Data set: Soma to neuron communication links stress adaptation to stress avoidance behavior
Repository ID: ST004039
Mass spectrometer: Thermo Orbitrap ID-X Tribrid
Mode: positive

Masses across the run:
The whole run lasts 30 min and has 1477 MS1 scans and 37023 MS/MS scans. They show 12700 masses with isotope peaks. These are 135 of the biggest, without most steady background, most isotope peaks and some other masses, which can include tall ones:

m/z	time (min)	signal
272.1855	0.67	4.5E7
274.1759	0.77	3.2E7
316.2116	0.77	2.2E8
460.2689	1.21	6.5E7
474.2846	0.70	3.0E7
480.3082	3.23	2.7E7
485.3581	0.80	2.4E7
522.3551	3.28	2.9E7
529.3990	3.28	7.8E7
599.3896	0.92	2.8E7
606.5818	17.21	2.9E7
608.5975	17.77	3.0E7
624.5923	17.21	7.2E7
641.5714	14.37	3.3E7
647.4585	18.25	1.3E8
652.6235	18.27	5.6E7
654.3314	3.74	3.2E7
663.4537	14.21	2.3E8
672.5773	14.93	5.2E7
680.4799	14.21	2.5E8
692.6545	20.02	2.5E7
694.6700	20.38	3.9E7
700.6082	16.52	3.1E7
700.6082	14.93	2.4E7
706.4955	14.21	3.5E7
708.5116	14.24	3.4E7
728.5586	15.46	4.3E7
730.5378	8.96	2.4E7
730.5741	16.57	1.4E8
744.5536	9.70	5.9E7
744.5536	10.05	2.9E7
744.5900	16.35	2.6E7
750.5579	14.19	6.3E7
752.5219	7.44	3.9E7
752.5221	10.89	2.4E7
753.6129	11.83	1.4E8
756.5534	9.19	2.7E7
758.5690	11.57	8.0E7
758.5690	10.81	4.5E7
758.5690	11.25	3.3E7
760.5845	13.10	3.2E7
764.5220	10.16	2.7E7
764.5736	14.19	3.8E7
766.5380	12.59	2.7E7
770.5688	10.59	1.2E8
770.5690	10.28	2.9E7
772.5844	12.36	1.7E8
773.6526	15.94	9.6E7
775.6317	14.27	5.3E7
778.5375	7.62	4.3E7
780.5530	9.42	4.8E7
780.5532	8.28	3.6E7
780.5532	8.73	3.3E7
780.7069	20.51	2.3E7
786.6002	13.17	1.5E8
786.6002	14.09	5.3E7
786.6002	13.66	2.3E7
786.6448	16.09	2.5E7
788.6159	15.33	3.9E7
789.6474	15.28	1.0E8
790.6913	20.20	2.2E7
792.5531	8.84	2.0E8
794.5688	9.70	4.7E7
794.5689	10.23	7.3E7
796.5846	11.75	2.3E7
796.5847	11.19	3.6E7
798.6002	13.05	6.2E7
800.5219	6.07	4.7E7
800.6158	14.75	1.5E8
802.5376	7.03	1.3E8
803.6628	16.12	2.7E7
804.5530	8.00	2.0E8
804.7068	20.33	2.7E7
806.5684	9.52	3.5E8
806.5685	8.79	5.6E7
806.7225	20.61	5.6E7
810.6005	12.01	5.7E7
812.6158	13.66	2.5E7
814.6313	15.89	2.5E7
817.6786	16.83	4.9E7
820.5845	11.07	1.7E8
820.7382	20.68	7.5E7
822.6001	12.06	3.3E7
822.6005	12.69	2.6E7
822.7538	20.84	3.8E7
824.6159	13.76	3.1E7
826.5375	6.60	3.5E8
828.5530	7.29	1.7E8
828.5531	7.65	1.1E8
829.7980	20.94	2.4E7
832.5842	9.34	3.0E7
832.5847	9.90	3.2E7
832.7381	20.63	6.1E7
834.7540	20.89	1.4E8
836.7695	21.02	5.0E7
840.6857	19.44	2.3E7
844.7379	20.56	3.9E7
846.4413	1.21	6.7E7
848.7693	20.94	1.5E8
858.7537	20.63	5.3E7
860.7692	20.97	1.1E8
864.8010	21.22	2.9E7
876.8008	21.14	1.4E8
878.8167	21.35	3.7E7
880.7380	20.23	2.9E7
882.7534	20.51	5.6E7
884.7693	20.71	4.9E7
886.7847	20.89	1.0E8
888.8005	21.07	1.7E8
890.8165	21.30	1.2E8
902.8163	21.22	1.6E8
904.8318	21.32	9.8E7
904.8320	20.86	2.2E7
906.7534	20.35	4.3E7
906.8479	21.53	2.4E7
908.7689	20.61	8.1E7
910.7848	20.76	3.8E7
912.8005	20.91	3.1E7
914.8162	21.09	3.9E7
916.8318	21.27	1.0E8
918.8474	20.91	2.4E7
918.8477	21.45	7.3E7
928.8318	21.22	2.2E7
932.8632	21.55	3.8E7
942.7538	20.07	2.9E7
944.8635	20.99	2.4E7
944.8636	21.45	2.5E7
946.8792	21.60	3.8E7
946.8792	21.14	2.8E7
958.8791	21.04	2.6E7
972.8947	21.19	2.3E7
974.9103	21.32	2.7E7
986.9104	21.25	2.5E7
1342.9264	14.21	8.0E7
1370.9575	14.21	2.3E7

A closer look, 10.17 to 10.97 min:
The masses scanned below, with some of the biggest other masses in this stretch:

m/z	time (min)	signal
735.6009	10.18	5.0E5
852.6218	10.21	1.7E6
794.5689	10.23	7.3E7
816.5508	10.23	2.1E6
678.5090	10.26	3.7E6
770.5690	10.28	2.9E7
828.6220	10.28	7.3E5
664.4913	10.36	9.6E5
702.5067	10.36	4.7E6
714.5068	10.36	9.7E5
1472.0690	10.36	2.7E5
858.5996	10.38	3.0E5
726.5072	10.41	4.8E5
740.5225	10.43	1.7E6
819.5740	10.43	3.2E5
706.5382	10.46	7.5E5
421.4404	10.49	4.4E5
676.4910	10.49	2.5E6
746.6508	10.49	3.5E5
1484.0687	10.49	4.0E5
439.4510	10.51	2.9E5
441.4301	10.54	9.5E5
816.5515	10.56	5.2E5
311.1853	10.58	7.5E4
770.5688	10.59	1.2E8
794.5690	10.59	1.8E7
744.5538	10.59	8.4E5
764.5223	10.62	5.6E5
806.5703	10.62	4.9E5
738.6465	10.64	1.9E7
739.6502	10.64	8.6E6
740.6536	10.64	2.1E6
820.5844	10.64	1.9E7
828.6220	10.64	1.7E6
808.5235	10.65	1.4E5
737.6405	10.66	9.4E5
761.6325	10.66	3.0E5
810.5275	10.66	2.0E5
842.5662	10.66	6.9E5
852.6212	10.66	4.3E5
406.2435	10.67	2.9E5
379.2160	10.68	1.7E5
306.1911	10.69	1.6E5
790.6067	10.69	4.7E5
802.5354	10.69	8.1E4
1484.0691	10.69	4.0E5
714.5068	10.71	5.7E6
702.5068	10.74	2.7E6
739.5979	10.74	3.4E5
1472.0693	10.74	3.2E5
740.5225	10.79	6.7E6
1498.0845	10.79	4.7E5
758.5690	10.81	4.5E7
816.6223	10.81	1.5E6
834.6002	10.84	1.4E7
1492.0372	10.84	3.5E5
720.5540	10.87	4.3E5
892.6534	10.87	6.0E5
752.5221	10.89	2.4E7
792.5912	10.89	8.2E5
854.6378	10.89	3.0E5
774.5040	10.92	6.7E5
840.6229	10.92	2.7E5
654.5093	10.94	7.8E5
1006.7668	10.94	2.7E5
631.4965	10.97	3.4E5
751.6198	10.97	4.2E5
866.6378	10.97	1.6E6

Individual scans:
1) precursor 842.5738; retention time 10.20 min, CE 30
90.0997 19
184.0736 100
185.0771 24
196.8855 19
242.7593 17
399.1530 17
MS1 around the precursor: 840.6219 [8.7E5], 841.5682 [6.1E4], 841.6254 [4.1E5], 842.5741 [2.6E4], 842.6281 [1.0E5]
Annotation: Best ion formula, uncertain: C45H82N2O10P+. The spectrum may be mixed.

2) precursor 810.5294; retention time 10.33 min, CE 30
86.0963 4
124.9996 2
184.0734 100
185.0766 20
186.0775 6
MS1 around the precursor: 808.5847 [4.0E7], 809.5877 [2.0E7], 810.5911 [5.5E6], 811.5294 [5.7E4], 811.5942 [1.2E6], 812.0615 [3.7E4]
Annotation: The ion is C44H77NO10P+.
Assigned peaks:
  184.0734 C5H15NO4P+
Candidates, with the chance of each:
  0.10 CCCCCCCCCCCCCCCC(=O)OCC(COP(=O)([O-])OCC[N+](C)(C)C)OC(=O)CCCC=CCC1C=CC(=O)C1=CC1OC1CCCCC as [M+H]+
  0.09 CCCCCC(=O)C=CC=CCCCCCCCC(=O)OCC(COP(=O)(O)OCC[N+](C)(C)C)OC(=O)CCCCCCCCc1oc(CCC)c(C)c1C as [M+H]+
  0.07 CCC=CCC(O)C=CC=CCCCCCCCC(=O)OC(COC(=O)CCCCCCCCc1oc(CCC)c(C)c1C)COP(=O)(O)OCC[N+](C)(C)C as [M+H]+
  0.07 CCC=CCC=CC=CC(O)CCCCCCCC(=O)OC(COC(=O)CCCCCCCCc1oc(CCC)c(C)c1C)COP(=O)(O)OCC[N+](C)(C)C as [M+H]+
  0.07 CCCCCC=CC=CC(=O)CCCCCCCC(=O)OCC(COP(=O)(O)OCC[N+](C)(C)C)OC(=O)CCCCCCCCc1oc(CCC)c(C)c1C as [M+H]+
  0.60 none of these

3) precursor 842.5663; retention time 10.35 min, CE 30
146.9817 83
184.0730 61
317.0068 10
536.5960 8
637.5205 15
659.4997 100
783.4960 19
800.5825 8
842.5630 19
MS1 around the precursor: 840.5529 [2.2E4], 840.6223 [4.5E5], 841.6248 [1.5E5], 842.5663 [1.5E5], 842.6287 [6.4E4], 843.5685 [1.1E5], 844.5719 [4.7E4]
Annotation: Likely formula C47H82NO8P ([M+Na]+, ion C47H82NNaO8P+). Class: Glycerophospholipids.
Assigned peaks:
  146.9817 C2H5NaO4P+
  637.5205 C45H67NO+•
  842.5630 C47H82NNaO8P+ precursor

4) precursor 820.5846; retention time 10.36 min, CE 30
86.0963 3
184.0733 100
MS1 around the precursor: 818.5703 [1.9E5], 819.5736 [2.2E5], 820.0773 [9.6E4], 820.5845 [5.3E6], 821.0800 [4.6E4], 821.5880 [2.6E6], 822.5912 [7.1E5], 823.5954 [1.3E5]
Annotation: Appears at about the same time as scan 3, and the two masses fit one molecule, C47H82NO8P, as [M+Na]+ there and [M+H]+ here. The ion is then C47H83NO8P+.
Assigned peaks:
  184.0733 C5H15NO4P+

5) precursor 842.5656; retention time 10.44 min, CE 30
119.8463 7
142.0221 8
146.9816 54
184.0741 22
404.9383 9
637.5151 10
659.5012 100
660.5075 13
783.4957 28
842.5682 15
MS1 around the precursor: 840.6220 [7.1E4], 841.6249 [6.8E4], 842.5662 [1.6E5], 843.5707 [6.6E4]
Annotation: Likely formula C47H82NO8P ([M+Na]+, ion C47H82NNaO8P+). Class: Glycerophospholipids.
Assigned peaks:
  146.9816 C2H5NaO4P+
  842.5682 C47H82NNaO8P+ precursor

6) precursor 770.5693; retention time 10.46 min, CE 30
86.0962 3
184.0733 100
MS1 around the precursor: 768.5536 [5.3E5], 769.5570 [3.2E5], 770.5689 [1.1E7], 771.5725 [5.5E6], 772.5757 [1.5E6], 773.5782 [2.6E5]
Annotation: Likely formula C43H80NO8P ([M+H]+, ion C43H81NO8P+). Class: Glycerophospholipids.
Assigned peaks:
  184.0733 C5H15NO4P+

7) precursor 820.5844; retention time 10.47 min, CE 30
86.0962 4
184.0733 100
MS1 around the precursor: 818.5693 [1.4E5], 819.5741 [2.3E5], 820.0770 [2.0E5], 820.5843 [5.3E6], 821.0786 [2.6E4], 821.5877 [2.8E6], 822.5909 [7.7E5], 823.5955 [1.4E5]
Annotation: Comes out with scan 3, and the two masses fit one molecule, C47H82NO8P, as [M+Na]+ there and [M+H]+ here. So this ion is probably C47H83NO8P+.
Assigned peaks:
  184.0733 C5H15NO4P+

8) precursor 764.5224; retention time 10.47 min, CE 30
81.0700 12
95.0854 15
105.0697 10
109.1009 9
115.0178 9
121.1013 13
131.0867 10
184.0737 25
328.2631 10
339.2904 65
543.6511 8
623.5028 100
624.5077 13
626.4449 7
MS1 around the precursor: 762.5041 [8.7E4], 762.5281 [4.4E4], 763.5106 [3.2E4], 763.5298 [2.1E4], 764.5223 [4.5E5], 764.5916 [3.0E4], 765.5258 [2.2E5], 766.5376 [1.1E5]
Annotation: The ion is C43H75NO8P+.
Assigned peaks:
  81.0700 C6H9+
  95.0854 C7H11+
  105.0697 C8H9+
  109.1009 C8H13+
  121.1013 C9H13+
  184.0737 C5H15NO4P+
  328.2631 C22H34NO+
  339.2904 C24H37N+•
  623.5028 C41H67O4+

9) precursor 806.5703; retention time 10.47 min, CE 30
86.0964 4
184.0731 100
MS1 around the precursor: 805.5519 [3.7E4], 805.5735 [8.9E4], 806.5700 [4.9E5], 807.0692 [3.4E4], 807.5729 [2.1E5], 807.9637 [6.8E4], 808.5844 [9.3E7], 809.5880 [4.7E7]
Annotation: Fragments are those of a phosphatidylcholine. Mass fits PC 38:6, C46H80NO8P, as [M+H]+.
Assigned peaks:
  184.0731 C5H15NO4P+

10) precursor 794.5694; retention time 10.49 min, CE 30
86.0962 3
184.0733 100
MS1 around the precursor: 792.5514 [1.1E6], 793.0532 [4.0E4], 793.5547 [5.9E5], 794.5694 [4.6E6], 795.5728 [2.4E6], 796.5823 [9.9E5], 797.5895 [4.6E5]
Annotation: Likely formula C45H80NO8P ([M+H]+, ion C45H81NO8P+). Class: Glycerophospholipids.
Assigned peaks:
  184.0733 C5H15NO4P+

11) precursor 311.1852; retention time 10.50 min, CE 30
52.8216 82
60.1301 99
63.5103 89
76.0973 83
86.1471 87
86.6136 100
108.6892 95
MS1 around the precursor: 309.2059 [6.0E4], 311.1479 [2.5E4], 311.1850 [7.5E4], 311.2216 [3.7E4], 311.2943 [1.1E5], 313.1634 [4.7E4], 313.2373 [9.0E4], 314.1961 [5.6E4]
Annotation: Best ion formula, uncertain: C17H27O5+. This ion alone may not settle the call. Much of the strong signal is not assigned to this ion. The spectrum may be mixed.

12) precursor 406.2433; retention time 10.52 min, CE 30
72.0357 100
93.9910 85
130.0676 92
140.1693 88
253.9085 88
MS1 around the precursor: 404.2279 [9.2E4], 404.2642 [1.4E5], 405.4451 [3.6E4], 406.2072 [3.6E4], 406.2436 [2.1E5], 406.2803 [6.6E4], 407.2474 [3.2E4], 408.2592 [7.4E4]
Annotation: Best ion formula, uncertain: C19H36NO8+. A better scan would help confirm this. Much of the strong signal is not assigned to this ion.

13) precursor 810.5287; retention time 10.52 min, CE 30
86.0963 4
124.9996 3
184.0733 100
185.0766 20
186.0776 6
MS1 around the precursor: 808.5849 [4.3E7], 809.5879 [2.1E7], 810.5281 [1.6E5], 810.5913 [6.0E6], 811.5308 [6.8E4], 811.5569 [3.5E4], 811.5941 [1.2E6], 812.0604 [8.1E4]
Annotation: The ion is C44H77NO10P+. Class: Glycerophospholipids.
Assigned peaks:
  86.0963 C5H12N+
  184.0733 C5H15NO4P+
Candidates, with the chance of each:
  0.10 CCCCCCCCCCCCCCCC(=O)OCC(COP(=O)([O-])OCC[N+](C)(C)C)OC(=O)CCCC=CCC1C=CC(=O)C1=CC1OC1CCCCC as [M+H]+
  0.09 CCCCCC(=O)C=CC=CCCCCCCCC(=O)OCC(COP(=O)(O)OCC[N+](C)(C)C)OC(=O)CCCCCCCCc1oc(CCC)c(C)c1C as [M+H]+
  0.07 CCC=CCC(O)C=CC=CCCCCCCCC(=O)OC(COC(=O)CCCCCCCCc1oc(CCC)c(C)c1C)COP(=O)(O)OCC[N+](C)(C)C as [M+H]+
  0.07 CCC=CCC=CC=CC(O)CCCCCCCC(=O)OC(COC(=O)CCCCCCCCc1oc(CCC)c(C)c1C)COP(=O)(O)OCC[N+](C)(C)C as [M+H]+
  0.07 CCCCCC=CC=CC(=O)CCCCCCCC(=O)OCC(COP(=O)(O)OCC[N+](C)(C)C)OC(=O)CCCCCCCCc1oc(CCC)c(C)c1C as [M+H]+
  0.60 none of these

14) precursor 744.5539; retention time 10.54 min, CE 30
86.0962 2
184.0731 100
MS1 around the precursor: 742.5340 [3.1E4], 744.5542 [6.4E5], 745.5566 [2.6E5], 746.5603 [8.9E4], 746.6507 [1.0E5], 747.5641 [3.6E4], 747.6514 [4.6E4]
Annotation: Likely formula C41H78NO8P ([M+H]+, ion C41H79NO8P+).
Assigned peaks:
  184.0731 C5H15NO4P+

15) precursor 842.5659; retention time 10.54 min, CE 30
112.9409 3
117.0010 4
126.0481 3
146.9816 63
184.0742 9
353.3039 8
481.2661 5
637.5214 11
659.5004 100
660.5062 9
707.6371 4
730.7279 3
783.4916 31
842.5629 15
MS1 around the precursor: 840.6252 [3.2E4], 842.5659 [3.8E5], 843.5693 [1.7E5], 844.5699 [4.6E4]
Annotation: Likely formula C47H82NO8P ([M+Na]+, ion C47H82NNaO8P+).
Assigned peaks:
  146.9816 C2H5NaO4P+
  353.3039 C22H41O3+
  637.5214 C45H67NO+•
  783.4916 C44H73NaO8P+ (C3H9N lost)
  842.5629 C47H82NNaO8P+ precursor

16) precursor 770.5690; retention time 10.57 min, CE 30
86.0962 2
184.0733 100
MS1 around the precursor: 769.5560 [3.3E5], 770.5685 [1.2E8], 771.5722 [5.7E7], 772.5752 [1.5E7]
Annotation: The ion is C43H81NO8P+. Class: Glycerophospholipids.
Assigned peaks:
  184.0733 C5H15NO4P+

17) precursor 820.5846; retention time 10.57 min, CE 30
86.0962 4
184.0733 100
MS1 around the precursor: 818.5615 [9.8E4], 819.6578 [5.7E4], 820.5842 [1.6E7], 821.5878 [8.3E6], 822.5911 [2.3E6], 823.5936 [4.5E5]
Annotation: This mass peaks at the same time as that of scan 3, and together they fit one molecule, C47H82NO8P, as [M+Na]+ there and [M+H]+ here. The ion is then C47H83NO8P+.
Assigned peaks:
  184.0733 C5H15NO4P+

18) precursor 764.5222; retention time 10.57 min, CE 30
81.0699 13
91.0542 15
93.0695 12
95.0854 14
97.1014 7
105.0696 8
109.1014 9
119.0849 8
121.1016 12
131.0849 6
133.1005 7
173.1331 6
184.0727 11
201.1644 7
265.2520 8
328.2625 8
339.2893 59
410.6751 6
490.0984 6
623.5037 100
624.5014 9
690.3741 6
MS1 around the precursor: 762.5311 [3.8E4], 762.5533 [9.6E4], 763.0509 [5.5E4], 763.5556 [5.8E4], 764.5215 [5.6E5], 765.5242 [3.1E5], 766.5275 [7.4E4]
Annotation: The ion is C43H75NO8P+.
Assigned peaks:
  81.0699 C6H9+
  91.0542 C7H7+
  93.0695 C7H9+
  95.0854 C7H11+
  97.1014 C7H13+
  105.0696 C8H9+
  109.1014 C8H13+
  119.0849 C9H11+
  121.1016 C9H13+
  131.0849 C10H11+
  133.1005 C10H13+
  173.1331 C13H17+
  184.0727 C5H15NO4P+
  265.2520 C18H33O+
  328.2625 C22H34NO+
  339.2893 C21H39O3+
  623.5037 C41H67O4+

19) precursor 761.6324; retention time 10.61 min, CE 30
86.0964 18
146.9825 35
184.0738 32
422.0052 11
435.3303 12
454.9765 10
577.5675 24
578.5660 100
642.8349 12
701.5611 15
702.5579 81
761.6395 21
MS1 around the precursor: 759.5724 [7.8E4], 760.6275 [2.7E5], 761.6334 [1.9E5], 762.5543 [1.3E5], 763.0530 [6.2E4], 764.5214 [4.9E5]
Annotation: Precursor loses C3H9N to 702.5579. Low-mass fragments fit 86.0964 C5H12N+.

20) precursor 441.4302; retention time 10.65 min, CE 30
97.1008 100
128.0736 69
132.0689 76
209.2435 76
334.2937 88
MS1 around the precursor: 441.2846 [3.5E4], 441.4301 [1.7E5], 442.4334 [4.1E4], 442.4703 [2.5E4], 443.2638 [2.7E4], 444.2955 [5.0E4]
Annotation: Best ion formula, uncertain: C28H57O3+. Much of the strong signal is not assigned to this ion.

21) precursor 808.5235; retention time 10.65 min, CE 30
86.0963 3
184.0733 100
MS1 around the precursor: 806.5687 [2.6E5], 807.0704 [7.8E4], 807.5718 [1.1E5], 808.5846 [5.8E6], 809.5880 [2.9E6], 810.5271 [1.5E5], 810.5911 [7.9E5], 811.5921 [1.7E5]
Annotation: Best ion formula, uncertain: C43H80KNO8P+. This ion alone may not settle the call. The spectrum may be mixed.

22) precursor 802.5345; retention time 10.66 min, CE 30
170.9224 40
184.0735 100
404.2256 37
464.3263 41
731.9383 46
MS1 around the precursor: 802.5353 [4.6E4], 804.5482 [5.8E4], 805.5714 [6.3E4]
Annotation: The ion is C44H78NNaO8P+. Class: Glycerophospholipids. This ion alone may not settle the call.
Assigned peaks:
  464.3263 C25H48NNaO3P+

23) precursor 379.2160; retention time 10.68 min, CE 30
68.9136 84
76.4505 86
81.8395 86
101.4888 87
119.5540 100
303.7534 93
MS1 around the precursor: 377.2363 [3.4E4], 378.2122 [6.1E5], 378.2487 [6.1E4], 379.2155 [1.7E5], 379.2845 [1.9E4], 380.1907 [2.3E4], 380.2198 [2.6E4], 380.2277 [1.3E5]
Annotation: Best ion formula, uncertain: C17H32NO8+. The selected precursor is its M+1 isotope peak.

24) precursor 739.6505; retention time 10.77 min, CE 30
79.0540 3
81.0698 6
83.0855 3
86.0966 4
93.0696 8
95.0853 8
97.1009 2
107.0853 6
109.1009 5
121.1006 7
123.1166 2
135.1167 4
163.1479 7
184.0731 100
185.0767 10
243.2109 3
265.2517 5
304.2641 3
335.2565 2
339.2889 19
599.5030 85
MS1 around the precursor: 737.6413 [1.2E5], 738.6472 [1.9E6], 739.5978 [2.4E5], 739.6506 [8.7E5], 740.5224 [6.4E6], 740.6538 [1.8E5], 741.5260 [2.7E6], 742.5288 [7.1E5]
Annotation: Low-mass fragments fit 163.1479 C12H19+, 121.1006 C9H13+, 109.1009 C8H13+, 107.0853 C8H11+, 95.0853 C7H11+, 93.0696 C7H9+, 81.0698 C6H9+.

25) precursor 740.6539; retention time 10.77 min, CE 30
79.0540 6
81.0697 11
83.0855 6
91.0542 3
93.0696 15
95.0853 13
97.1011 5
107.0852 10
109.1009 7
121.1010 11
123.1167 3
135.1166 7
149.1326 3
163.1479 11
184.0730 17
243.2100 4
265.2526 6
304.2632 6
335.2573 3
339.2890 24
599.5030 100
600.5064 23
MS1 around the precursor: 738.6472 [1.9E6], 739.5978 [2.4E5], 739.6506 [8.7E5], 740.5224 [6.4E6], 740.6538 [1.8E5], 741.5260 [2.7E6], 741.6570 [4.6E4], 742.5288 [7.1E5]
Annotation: Formula candidates: C48H86NO4+ 0.84. Top candidate: [M+NH4]+ of C48H82O4. If C48H86NO4+: fragment formulas: 599.5030 C39H67O4+, 339.2890 C21H39O3+, 304.2632 C20H34NO+, 265.2526 C18H33O+, 243.2100 C18H27+, 163.1479 C12H19+, 135.1166 C10H15+, 121.1010 C9H13+, 109.1009 C8H13+, 107.0852 C8H11+, 97.1011 C7H13+, 95.0853 C7H11+, 93.0696 C7H9+, 83.0855 C6H11+, 81.0697 C6H9+, 79.0540 C6H7+. The spectrum may be mixed.

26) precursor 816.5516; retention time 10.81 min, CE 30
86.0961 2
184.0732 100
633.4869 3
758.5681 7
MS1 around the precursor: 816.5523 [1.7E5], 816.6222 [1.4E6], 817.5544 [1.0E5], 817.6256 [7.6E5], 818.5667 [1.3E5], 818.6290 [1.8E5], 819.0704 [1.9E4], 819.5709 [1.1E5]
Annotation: The ion is C45H80NNaO8P+. This ion alone may not settle the call.

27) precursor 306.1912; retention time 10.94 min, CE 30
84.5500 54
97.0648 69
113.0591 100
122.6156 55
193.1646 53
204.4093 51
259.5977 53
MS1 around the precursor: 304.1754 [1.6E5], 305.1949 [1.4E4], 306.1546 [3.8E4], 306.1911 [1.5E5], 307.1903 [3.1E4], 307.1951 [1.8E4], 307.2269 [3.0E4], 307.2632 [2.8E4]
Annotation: Best ion formula, uncertain: C14H28NO6+. This ion alone may not settle the call.

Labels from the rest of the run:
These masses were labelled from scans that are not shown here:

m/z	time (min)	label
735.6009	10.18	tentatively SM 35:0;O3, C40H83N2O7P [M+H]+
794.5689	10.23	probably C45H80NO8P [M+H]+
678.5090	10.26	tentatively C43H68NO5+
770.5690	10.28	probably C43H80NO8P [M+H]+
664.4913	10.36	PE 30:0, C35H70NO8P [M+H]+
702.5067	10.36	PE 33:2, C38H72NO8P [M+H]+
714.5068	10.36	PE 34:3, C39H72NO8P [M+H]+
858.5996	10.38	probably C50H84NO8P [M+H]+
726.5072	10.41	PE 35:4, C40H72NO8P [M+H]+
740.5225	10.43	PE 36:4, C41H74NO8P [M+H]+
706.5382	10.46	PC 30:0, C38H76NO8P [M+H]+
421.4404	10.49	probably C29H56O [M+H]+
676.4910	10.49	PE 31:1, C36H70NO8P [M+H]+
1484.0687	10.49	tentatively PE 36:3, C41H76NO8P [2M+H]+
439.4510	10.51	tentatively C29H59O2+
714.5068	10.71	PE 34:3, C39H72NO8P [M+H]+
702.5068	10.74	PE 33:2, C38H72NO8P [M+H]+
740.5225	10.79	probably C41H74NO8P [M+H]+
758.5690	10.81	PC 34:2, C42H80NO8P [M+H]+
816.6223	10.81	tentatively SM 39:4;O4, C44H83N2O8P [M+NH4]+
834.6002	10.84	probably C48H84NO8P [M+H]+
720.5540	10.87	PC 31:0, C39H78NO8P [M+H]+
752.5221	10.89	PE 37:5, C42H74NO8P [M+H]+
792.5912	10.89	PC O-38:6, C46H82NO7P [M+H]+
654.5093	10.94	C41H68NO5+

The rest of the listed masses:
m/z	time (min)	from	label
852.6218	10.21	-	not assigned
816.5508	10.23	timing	probably [M+Na]+ of the molecule that gives 794.5689 (C45H80NO8P)
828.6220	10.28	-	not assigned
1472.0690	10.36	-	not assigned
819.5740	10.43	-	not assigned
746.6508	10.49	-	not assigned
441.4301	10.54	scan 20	tentatively C28H57O3+ (the spectrum may be mixed)
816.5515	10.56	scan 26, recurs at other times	probably C45H80NNaO8P+ (perhaps background, or a peak's tail)
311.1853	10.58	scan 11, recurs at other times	tentatively C17H27O5+ (the spectrum may be mixed) (perhaps background, or a peak's tail)
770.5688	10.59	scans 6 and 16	probably C43H80NO8P [M+H]+
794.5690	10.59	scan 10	probably C45H80NO8P [M+H]+
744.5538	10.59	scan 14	probably C41H78NO8P [M+H]+
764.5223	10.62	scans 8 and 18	C43H75NO8P+
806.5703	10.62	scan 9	PC 38:6, C46H80NO8P [M+H]+
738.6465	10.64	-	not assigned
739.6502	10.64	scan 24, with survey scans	probably an isotope peak of 738.6465
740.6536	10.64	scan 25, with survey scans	probably an isotope peak of 738.6465
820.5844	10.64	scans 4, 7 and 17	probably C47H82NO8P [M+H]+
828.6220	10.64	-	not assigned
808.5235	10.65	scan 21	tentatively C43H80KNO8P+ (the spectrum may be mixed)
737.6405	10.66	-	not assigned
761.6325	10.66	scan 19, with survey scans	probably an isotope peak of 760.6281
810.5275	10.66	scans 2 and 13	C44H77NO10P+
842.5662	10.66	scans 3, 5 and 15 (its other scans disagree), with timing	probably [M+Na]+ of the molecule that gives 820.5844 (C47H82NO8P)
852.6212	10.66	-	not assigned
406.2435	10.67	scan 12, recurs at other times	tentatively C19H36NO8+ (the spectrum may be mixed) (perhaps background, or a peak's tail)
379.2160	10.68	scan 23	perhaps an isotope peak of C17H32NO8+
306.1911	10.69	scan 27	tentatively C14H28NO6+
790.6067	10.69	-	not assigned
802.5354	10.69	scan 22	probably C44H78NNaO8P+
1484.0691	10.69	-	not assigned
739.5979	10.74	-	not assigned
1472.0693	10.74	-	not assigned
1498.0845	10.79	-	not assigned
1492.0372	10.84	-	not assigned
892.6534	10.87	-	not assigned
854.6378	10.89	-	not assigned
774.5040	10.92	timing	probably [M+Na]+ of the molecule that gives 752.5221 (PE 37:5)
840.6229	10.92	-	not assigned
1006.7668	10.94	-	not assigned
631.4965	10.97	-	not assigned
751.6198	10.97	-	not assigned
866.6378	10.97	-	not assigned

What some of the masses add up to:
- At 10.23 min, 2 masses probably come from one molecule, C45H80NO8P: 794.5689 [M+H]+ and 816.5508 [M+Na]+.
- At 10.64 min, 2 masses probably come from one molecule, C47H82NO8P: 820.5844 [M+H]+ and 842.5662 [M+Na]+.
- At 10.89 min, 2 masses probably come from one molecule, PE 37:5 (C42H74NO8P): 752.5221 [M+H]+ and 774.5040 [M+Na]+.